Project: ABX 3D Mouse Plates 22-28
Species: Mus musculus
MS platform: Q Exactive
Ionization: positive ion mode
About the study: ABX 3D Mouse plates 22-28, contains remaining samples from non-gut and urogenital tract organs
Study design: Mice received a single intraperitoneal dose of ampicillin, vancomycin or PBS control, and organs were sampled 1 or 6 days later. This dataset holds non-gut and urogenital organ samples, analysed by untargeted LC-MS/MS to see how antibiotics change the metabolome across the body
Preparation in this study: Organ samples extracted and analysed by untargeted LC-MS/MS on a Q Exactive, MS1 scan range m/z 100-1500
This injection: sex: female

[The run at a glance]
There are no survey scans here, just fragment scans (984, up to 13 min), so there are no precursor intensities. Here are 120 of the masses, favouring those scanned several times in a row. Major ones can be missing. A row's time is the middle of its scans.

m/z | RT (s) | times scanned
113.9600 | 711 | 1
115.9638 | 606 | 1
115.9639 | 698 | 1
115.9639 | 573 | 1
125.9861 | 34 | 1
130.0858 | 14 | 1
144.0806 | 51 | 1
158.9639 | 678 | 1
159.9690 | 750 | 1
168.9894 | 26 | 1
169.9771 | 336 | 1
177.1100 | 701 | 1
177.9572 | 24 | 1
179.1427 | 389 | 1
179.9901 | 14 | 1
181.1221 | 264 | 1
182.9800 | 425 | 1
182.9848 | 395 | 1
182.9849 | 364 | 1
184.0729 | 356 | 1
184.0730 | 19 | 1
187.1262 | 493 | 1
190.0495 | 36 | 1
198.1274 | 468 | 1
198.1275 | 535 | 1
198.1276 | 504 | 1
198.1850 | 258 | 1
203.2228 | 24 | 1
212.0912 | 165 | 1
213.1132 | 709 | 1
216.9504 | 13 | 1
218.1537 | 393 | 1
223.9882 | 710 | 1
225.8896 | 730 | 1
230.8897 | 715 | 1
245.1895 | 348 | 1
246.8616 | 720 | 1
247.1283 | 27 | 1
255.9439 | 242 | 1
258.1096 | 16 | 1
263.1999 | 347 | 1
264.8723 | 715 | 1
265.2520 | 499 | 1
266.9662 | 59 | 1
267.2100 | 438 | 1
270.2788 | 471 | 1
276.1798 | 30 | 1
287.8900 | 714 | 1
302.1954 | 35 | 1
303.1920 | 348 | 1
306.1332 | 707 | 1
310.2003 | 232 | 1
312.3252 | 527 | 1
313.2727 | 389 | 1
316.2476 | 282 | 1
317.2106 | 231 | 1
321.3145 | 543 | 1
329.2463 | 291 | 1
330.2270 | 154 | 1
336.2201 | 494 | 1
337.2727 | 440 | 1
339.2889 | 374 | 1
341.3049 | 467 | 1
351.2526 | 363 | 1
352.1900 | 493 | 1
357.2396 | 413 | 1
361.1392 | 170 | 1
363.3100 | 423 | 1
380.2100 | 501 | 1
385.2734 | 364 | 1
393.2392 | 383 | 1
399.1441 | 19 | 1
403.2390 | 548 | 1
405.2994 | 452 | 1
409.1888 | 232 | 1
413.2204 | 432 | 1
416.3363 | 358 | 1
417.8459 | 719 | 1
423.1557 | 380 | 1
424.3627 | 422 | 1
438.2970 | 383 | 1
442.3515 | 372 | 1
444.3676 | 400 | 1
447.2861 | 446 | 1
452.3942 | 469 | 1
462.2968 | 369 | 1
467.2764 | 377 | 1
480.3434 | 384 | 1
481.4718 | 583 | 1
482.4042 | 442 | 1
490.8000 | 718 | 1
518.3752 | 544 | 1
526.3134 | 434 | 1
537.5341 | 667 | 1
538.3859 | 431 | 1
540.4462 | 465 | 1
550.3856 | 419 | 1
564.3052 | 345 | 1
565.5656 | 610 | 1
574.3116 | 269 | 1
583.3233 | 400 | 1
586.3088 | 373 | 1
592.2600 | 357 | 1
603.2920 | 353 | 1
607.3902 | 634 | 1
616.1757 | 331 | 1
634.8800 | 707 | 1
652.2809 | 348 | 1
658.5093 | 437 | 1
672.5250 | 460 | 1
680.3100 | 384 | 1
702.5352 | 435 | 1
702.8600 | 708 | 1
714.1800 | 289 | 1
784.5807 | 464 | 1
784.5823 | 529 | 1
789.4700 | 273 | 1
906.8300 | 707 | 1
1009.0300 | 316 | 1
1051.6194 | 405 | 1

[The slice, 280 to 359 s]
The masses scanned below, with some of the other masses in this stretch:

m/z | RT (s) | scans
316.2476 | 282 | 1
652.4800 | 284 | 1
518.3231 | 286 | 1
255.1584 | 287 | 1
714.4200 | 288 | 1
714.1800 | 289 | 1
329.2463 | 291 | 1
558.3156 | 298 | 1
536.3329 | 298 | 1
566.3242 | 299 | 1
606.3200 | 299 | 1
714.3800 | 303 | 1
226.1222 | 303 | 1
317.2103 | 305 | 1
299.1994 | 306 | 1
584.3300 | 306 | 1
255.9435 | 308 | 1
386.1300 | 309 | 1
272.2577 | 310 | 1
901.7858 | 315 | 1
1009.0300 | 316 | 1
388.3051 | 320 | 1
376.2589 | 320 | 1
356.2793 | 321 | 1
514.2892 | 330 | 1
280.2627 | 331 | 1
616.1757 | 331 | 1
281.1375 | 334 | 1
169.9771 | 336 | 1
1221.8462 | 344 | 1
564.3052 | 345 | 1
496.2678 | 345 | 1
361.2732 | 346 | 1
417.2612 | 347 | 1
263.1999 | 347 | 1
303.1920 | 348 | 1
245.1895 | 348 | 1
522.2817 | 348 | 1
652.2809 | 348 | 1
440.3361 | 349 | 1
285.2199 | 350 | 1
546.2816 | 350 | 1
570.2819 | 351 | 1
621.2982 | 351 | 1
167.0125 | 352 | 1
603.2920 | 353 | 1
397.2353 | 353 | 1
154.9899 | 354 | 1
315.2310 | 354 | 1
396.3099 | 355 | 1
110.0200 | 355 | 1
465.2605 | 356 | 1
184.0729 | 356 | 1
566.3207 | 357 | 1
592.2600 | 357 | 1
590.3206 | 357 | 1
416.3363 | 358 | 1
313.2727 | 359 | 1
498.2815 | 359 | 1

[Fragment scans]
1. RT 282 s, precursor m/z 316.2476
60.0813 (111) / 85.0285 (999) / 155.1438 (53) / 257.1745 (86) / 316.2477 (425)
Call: [M+H]+ of CAR 10:0, C17H33NO4 (rule-based lipid annotation).
Annotated peaks: m/z 316.2477 C17H34NO4+ (precursor); m/z 257.1745 C14H25O4+ (C3H9N lost); m/z 155.1438 C10H19O+; m/z 85.0285 C4H5O2+; m/z 60.0813 C3H10N+

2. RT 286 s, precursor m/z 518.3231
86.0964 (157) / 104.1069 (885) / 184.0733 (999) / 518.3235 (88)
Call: [M+H]+ of LPC 18:3, C26H48NO7P (rule-based lipid annotation).
Annotated peaks: m/z 518.3235 C26H49NO7P+ (precursor); m/z 184.0733 C5H15NO4P+; m/z 104.1069 C5H14NO+; m/z 86.0964 C5H12N+

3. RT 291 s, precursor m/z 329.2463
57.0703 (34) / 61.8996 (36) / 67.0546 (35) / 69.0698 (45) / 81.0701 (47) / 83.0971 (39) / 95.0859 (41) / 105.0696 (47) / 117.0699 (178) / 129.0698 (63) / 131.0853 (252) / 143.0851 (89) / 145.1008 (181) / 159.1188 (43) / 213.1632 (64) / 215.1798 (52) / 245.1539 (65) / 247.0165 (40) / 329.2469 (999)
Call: The ion is C22H33O2+. Estimated probability 0.99.
Annotated peaks: m/z 329.2469 C22H33O2+ (precursor); m/z 245.1539 C16H21O2+ (C6H12 lost); m/z 215.1798 C16H23+; m/z 213.1632 C16H21+; m/z 145.1008 C11H13+; m/z 143.0851 C11H11+; m/z 131.0853 C10H11+; m/z 129.0698 C10H9+; m/z 117.0699 C9H9+; m/z 105.0696 C8H9+; m/z 95.0859 C7H11+; m/z 81.0701 C6H9+; m/z 69.0698 C5H9+; m/z 67.0546 C5H7+; m/z 57.0703 C4H9+

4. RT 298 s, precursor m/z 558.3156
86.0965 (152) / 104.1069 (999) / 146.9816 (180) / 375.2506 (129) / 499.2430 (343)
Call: Ion C26H50NNaO8P+, likely [M+Na]+ of C26H50NO8P; structure open. Estimated probability 0.98.
Annotated peaks: m/z 499.2430 C23H41NaO8P+ (C3H9N lost); m/z 375.2506 C21H36NaO4+; m/z 146.9816 C2H5NaO4P+; m/z 104.1069 C5H14NO+; m/z 86.0965 C5H12N+

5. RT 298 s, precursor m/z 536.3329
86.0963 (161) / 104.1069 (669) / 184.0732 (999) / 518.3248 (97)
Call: Appears at about the same time as scan 4, and the two masses fit one molecule, C26H50NO8P, as [M+Na]+ there and [M+H]+ here. Tentatively the lipid LPC 18:2;O (C26H50NO8P, [M+H]+). Estimated probability 0.95.
Annotated peaks: m/z 518.3248 C26H49NO7P+ (H2O lost); m/z 184.0732 C5H15NO4P+; m/z 104.1069 C5H14NO+; m/z 86.0963 C5H12N+

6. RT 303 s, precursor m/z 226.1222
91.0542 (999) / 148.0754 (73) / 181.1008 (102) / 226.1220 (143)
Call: The ion is C15H16NO+. Estimated probability 1.00.
Annotated peaks: m/z 226.1220 C15H16NO+ (precursor); m/z 181.1008 C14H13+ (CH3NO lost); m/z 148.0754 C9H10NO+ (C6H6 lost); m/z 91.0542 C7H7+

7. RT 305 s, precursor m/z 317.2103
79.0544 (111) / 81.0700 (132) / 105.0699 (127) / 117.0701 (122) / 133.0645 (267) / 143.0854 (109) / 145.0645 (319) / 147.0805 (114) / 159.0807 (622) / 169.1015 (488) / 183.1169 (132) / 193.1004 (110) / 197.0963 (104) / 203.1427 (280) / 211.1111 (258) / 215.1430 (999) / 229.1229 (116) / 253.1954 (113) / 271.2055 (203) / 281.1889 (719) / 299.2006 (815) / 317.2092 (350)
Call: The ion is C20H29O3+. Estimated probability 1.00.
Annotated peaks: m/z 317.2092 C20H29O3+ (precursor); m/z 299.2006 C20H27O2+ (H2O lost); m/z 281.1889 C20H25O+ (2 H2O lost); m/z 271.2055 C19H27O+ (CH2O2 lost); m/z 253.1954 C19H25+ (CH2O2 + H2O lost); m/z 229.1229 C15H17O2+ (C5H12O lost); m/z 215.1430 C15H19O+; m/z 203.1427 C14H19O+; m/z 183.1169 C14H15+; m/z 169.1015 C13H13+; m/z 159.0807 C11H11O+; m/z 147.0805 C10H11O+; m/z 145.0645 C10H9O+; m/z 143.0854 C11H11+; m/z 133.0645 C9H9O+; m/z 117.0701 C9H9+; m/z 105.0699 C8H9+; m/z 81.0700 C6H9+; m/z 79.0544 C6H7+

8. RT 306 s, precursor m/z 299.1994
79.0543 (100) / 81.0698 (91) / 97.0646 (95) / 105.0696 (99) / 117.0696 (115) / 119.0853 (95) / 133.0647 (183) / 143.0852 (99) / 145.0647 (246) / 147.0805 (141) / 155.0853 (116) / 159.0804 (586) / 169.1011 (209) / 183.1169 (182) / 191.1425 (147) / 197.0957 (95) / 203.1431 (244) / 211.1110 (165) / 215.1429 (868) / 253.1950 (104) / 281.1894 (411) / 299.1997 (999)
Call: The ion is C20H27O2+. Estimated probability 1.00.
Annotated peaks: m/z 299.1997 C20H27O2+ (precursor); m/z 281.1894 C20H25O+ (H2O lost); m/z 253.1950 C19H25+ (CH2O2 lost); m/z 215.1429 C15H19O+ (C5H8O lost); m/z 211.1110 C15H15O+ (C5H12O lost); m/z 203.1431 C14H19O+ (C6H8O lost); m/z 197.0957 C14H13O+; m/z 191.1425 C13H19O+; m/z 183.1169 C14H15+; m/z 169.1011 C13H13+; m/z 159.0804 C11H11O+; m/z 155.0853 C12H11+; m/z 147.0805 C10H11O+; m/z 145.0647 C10H9O+; m/z 143.0852 C11H11+; m/z 133.0647 C9H9O+; m/z 119.0853 C9H11+; m/z 117.0696 C9H9+; m/z 105.0696 C8H9+; m/z 97.0646 C6H9O+; m/z 81.0698 C6H9+; m/z 79.0543 C6H7+

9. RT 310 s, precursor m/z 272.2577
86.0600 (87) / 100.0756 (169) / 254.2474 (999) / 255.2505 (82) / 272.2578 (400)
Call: Ion C16H34NO2+, likely [M+H]+ of C16H33NO2; structure open. Estimated probability 0.81.
Possible structures for C16H33NO2 [M+H]+ (probability): CCCCCCCCCCCCN1CCOC(O)C1 (in silico) (0.11); other (0.89)
Annotated peaks: m/z 272.2578 C16H34NO2+ (precursor); m/z 254.2474 C16H32NO+ (H2O lost); m/z 100.0756 C5H10NO+; m/z 86.0600 C4H8NO+

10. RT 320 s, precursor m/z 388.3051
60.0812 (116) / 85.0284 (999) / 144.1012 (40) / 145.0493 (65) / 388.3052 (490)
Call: CAR 14:0;O, C21H41NO5, [M+H]+; acylcarnitine by its class-specific fragments.
Annotated peaks: m/z 388.3052 C21H42NO5+ (precursor); m/z 145.0493 C6H9O4+; m/z 144.1012 C7H14NO2+; m/z 85.0284 C4H5O2+; m/z 60.0812 C3H10N+

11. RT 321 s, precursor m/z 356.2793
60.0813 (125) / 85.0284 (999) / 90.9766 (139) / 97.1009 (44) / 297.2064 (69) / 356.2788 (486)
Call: CAR 13:1, C20H37NO4, [M+H]+; acylcarnitine by its class-specific fragments.
Annotated peaks: m/z 356.2788 C20H38NO4+ (precursor); m/z 297.2064 C17H29O4+ (C3H9N lost); m/z 97.1009 C7H13+; m/z 85.0284 C4H5O2+; m/z 60.0813 C3H10N+

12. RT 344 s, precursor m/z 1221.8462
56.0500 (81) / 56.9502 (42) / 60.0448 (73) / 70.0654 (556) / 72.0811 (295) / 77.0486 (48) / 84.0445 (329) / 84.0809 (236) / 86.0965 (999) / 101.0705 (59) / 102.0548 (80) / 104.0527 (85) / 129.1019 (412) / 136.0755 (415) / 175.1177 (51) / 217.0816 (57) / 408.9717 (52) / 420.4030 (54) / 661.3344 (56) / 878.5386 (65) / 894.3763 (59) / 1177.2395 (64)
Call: By mass alone: 136.0755 C8H10NO+, 129.1019 C6H13N2O+, 102.0548 C4H8NO2+, 101.0705 C4H9N2O+, 86.0965 C5H12N+, 84.0809 C5H10N+, 84.0445 C4H6NO+, 72.0811 C4H10N+, 70.0654 C4H8N+, 60.0448 C2H6NO+. Possible markers: 136.0755 (tyrosine immonium), 86.0965 (leucine or isoleucine immonium), 84.0809 (lysine or pipecolate immonium). No formula scored well. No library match.

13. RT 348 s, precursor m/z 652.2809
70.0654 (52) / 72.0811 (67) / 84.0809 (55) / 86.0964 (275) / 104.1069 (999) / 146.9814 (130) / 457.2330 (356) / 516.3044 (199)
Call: By mass alone: 104.1069 C5H14NO+, 86.0964 C5H12N+, 84.0809 C5H10N+, 72.0811 C4H10N+, 70.0654 C4H8N+. Possible markers: 104.1069 (choline), 86.0964 (leucine or isoleucine immonium). No formula scored well. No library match.

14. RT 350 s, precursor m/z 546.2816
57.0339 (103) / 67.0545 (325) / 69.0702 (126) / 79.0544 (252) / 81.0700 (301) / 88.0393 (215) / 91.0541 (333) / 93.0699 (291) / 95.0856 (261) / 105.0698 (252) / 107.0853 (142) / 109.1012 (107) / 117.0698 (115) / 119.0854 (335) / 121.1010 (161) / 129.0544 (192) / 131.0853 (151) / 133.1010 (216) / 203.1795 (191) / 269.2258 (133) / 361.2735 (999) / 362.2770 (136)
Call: Tentatively the lipid LPS 20:4 (C26H44NO9P, [M+H]+). Estimated probability 0.54.
Annotated peaks: m/z 361.2735 C23H37O3+; m/z 269.2258 C20H29+; m/z 203.1795 C15H23+; m/z 133.1010 C10H13+; m/z 131.0853 C10H11+; m/z 129.0544 C6H9O3+; m/z 121.1010 C9H13+; m/z 119.0854 C9H11+; m/z 117.0698 C9H9+; m/z 109.1012 C8H13+; m/z 107.0853 C8H11+; m/z 105.0698 C8H9+; m/z 95.0856 C7H11+; m/z 93.0699 C7H9+; m/z 91.0541 C7H7+; m/z 88.0393 C3H6NO2+; m/z 81.0700 C6H9+; m/z 79.0544 C6H7+; m/z 69.0702 C5H9+; m/z 67.0545 C5H7+; m/z 57.0339 C3H5O+

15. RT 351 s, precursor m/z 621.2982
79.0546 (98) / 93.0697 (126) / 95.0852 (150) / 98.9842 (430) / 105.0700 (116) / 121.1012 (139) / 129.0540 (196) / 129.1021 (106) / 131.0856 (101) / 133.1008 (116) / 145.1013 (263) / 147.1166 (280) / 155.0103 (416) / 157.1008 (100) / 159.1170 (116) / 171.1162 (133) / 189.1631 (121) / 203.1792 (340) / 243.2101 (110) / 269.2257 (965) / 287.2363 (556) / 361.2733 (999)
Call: By mass alone: 171.1162 C13H15+, 159.1170 C12H15+, 157.1008 C12H13+, 147.1166 C11H15+, 145.1013 C11H13+, 133.1008 C10H13+, 131.0856 C10H11+, 129.1021 C6H13N2O+, 121.1012 C9H13+, 105.0700 C8H9+, 95.0852 C7H11+, 93.0697 C7H9+, 79.0546 C6H7+. Formula candidates: C29H46N2NaO11+, score 0.18. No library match.

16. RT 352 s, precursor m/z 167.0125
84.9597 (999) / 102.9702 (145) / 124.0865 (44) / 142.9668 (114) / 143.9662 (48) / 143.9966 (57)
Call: Likely calcium adduct ion: CaC5H7N2O2+. Estimated probability 0.86.

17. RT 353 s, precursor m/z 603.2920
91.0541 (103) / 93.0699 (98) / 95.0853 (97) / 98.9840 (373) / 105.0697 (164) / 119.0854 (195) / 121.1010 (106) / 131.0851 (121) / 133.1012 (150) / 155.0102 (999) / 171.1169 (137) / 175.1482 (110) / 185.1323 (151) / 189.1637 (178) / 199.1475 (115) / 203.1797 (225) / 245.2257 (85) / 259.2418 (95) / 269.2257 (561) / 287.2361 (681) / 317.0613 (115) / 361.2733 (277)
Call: Tentative composition C29H48O11P+. Estimated probability 0.69.
Annotated peaks: m/z 361.2733 C23H37O3+; m/z 287.2361 C20H31O+; m/z 269.2257 C20H29+; m/z 259.2418 C19H31+; m/z 245.2257 C18H29+; m/z 203.1797 C15H23+; m/z 199.1475 C15H19+; m/z 189.1637 C14H21+; m/z 185.1323 C14H17+; m/z 175.1482 C13H19+; m/z 171.1169 C13H15+; m/z 155.0102 C3H8O5P+; m/z 133.1012 C10H13+; m/z 131.0851 C10H11+; m/z 121.1010 C9H13+; m/z 119.0854 C9H11+; m/z 105.0697 C8H9+; m/z 98.9840 H4O4P+; m/z 95.0853 C7H11+; m/z 93.0699 C7H9+; m/z 91.0541 C7H7+

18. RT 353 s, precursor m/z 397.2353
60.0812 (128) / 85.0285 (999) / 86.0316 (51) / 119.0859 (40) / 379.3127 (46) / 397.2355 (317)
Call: Tentative composition C23H34NaO4+. This scan alone may not settle the call. Estimated probability 0.67.
Possible structures for C23H34O4 [M+Na]+ (probability): Calcitroate, C=C1C(=CC=C2CCCC3(C)C2CCC3C(C)CC(=O)O)CC(O)CC1O (0.15); Rostafuroxin, CC12CCC(O)CC1CCC1C2CCC2(C)C(O)(c3ccoc3)CCC12O (0.03); other (0.82)
Annotated peaks: m/z 397.2355 C23H34NaO4+ (precursor); m/z 119.0859 C9H11+; m/z 85.0285 C4H5O2+

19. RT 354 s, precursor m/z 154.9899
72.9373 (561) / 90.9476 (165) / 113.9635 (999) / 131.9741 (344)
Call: Reads as inorganic or metal-containing ion. Estimated probability 0.80.

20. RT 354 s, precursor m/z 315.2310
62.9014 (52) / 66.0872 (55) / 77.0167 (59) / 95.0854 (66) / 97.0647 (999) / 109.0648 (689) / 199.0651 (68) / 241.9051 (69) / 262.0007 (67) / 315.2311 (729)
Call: [M+H]+ of C21H30O2; best candidate, uncertain: progesterone, CC(=O)C1CCC2C3CCC4=CC(=O)CCC4(C)C3CCC12C. Estimated probability 0.52. Class: Steroids and steroid derivatives.
Possible structures for C21H30O2 [M+H]+ (probability): progesterone, CC(=O)C1CCC2C3CCC4=CC(=O)CCC4(C)C3CCC12C (0.52); CC(=O)C1CCC2C1CCC1(C)C2CCC2=CC(=O)CCC21C (0.16); CC(=O)C1CCC2C3CCC4=CC(=O)CCC4C3(C)CCC12C (0.06); CC(=O)C1CCC2C3CCC4=CCC(=O)CC4(C)C3CCC12C (0.04); other (0.22)
Annotated peaks: m/z 315.2311 C21H31O2+ (precursor); m/z 109.0648 C7H9O+; m/z 97.0647 C6H9O+; m/z 95.0854 C7H11+

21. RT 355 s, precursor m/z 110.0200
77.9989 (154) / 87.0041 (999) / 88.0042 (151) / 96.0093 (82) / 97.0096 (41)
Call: Reads as inorganic or metal-containing ion. This scan alone may not settle the call. Estimated probability 0.89.

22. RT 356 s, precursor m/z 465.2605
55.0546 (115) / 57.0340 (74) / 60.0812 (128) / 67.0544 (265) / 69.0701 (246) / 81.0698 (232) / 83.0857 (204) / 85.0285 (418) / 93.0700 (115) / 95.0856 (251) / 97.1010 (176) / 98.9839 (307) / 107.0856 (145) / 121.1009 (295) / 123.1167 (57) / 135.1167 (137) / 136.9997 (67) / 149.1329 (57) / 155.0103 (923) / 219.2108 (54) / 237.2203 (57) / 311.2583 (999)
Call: Tentatively the lipid LPG 16:1 (C22H43O9P, [M+H-H2O]+). Estimated probability 0.68.
Annotated peaks: m/z 311.2583 C19H35O3+; m/z 237.2203 C16H29O+; m/z 219.2108 C16H27+; m/z 155.0103 C3H8O5P+; m/z 149.1329 C11H17+; m/z 136.9997 C3H6O4P+; m/z 135.1167 C10H15+; m/z 123.1167 C9H15+; m/z 121.1009 C9H13+; m/z 107.0856 C8H11+; m/z 98.9839 H4O4P+; m/z 97.1010 C7H13+; m/z 95.0856 C7H11+; m/z 93.0700 C7H9+; m/z 85.0285 C4H5O2+; m/z 83.0857 C6H11+; m/z 81.0698 C6H9+; m/z 69.0701 C5H9+; m/z 67.0544 C5H7+; m/z 57.0340 C3H5O+; m/z 55.0546 C4H7+

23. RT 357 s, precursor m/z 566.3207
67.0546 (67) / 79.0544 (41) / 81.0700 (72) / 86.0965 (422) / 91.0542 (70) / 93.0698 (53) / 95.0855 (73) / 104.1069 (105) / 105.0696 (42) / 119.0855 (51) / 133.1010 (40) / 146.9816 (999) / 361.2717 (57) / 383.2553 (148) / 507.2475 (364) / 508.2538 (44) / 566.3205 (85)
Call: Ion C28H50NNaO7P+, likely [M+Na]+ of C28H50NO7P; structure open. Estimated probability 0.98.
Annotated peaks: m/z 566.3205 C28H50NNaO7P+ (precursor); m/z 507.2475 C25H41NaO7P+ (C3H9N lost); m/z 361.2717 C21H38NaO3+; m/z 146.9816 C2H5NaO4P+; m/z 133.1010 C10H13+; m/z 119.0855 C9H11+; m/z 105.0696 C8H9+; m/z 104.1069 C5H14NO+; m/z 95.0855 C7H11+; m/z 93.0698 C7H9+; m/z 91.0542 C7H7+; m/z 86.0965 C5H12N+; m/z 81.0700 C6H9+; m/z 79.0544 C6H7+; m/z 67.0546 C5H7+

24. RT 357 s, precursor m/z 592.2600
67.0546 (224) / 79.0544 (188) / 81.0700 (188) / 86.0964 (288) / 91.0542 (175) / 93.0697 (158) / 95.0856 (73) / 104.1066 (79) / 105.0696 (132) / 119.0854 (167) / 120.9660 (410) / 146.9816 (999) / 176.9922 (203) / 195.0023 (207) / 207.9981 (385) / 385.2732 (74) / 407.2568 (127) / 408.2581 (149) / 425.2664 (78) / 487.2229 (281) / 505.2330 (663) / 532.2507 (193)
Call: By mass alone: 119.0854 C9H11+, 105.0696 C8H9+, 104.1066 C5H14NO+, 95.0856 C7H11+, 93.0697 C7H9+, 91.0542 C7H7+, 86.0964 C5H12N+, 81.0700 C6H9+, 79.0544 C6H7+, 67.0546 C5H7+. Possible markers: 91.0542 (benzyl or tropylium), 86.0964 (leucine or isoleucine immonium). No formula scored well. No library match.

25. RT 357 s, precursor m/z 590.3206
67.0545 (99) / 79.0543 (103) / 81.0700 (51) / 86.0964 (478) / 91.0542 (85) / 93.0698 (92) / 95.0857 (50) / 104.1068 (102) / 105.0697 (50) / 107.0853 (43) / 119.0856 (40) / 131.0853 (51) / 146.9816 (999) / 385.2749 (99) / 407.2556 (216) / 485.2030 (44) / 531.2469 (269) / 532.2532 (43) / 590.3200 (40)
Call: Tentatively the lipid LPC 22:6 (C30H50NO7P, [M+Na]+). Estimated probability 0.60.
Annotated peaks: m/z 590.3200 C30H50NNaO7P+ (precursor); m/z 531.2469 C27H41NaO7P+ (C3H9N lost); m/z 146.9816 C2H5NaO4P+; m/z 131.0853 C10H11+; m/z 119.0856 C9H11+; m/z 107.0853 C8H11+; m/z 105.0697 C8H9+; m/z 104.1068 C5H14NO+; m/z 95.0857 C7H11+; m/z 93.0698 C7H9+; m/z 91.0542 C7H7+; m/z 86.0964 C5H12N+; m/z 81.0700 C6H9+; m/z 79.0543 C6H7+; m/z 67.0545 C5H7+

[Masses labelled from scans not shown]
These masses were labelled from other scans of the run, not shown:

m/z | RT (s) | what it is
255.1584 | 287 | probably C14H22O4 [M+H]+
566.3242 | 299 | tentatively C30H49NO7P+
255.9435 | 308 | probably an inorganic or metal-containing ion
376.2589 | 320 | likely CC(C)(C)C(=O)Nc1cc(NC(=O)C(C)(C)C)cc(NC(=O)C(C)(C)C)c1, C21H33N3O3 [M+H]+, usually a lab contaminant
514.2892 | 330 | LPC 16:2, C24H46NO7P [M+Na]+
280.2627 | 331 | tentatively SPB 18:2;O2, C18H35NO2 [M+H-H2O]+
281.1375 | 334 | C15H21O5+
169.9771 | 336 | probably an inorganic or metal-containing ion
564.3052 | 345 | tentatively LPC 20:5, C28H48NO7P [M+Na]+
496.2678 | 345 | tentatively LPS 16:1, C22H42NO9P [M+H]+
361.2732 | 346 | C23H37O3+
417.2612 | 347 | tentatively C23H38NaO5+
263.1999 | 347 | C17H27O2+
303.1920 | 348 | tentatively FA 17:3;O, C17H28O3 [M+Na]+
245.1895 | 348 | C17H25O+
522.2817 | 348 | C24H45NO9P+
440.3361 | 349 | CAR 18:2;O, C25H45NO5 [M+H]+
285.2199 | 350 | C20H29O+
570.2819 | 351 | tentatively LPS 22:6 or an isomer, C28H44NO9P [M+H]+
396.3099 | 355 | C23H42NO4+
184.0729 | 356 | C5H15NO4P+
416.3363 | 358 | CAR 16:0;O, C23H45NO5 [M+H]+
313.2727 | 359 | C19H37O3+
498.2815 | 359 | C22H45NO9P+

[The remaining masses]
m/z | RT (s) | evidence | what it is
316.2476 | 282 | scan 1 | CAR 10:0, C17H33NO4 [M+H]+
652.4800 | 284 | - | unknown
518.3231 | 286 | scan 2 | LPC 18:3, C26H48NO7P [M+H]+
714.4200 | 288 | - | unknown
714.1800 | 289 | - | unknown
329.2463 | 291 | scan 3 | C22H33O2+
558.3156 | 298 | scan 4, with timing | probably [M+Na]+ of the molecule that gives 536.3329 (tentatively LPC 18:2;O)
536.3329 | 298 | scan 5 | tentatively LPC 18:2;O, C26H50NO8P [M+H]+
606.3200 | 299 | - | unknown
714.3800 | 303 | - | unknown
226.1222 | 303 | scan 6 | C15H16NO+
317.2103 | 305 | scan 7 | C20H29O3+
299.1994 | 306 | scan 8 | C20H27O2+
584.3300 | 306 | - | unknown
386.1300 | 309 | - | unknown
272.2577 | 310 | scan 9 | probably C16H33NO2 [M+H]+
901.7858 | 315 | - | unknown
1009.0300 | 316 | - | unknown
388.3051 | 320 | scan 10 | CAR 14:0;O, C21H41NO5 [M+H]+
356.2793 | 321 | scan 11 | CAR 13:1, C20H37NO4 [M+H]+
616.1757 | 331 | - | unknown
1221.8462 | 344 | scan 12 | unknown
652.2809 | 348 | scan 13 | unknown
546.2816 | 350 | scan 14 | tentatively LPS 20:4, C26H44NO9P [M+H]+
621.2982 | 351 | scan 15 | unknown
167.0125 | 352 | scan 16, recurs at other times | probably a calcium adduct ion (perhaps background, or a peak's tail)
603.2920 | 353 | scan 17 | tentatively C29H48O11P+
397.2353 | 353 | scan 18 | tentatively C23H34NaO4+
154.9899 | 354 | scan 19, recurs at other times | probably an inorganic or metal-containing ion (perhaps background, or a peak's tail)
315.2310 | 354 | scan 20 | tentatively progesterone, C21H30O2 [M+H]+
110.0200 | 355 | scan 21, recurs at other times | probably an inorganic or metal-containing ion (perhaps background, or a peak's tail)
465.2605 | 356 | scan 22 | tentatively LPG 16:1, C22H43O9P [M+H-H2O]+
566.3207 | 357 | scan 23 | probably C28H50NO7P [M+Na]+
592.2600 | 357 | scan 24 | unknown
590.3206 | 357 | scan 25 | tentatively LPC 22:6, C30H50NO7P [M+Na]+

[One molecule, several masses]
- At 298 s, 2 masses probably come from one molecule, tentatively LPC 18:2;O (C26H50NO8P): 536.3329 [M+H]+ and 558.3156 [M+Na]+.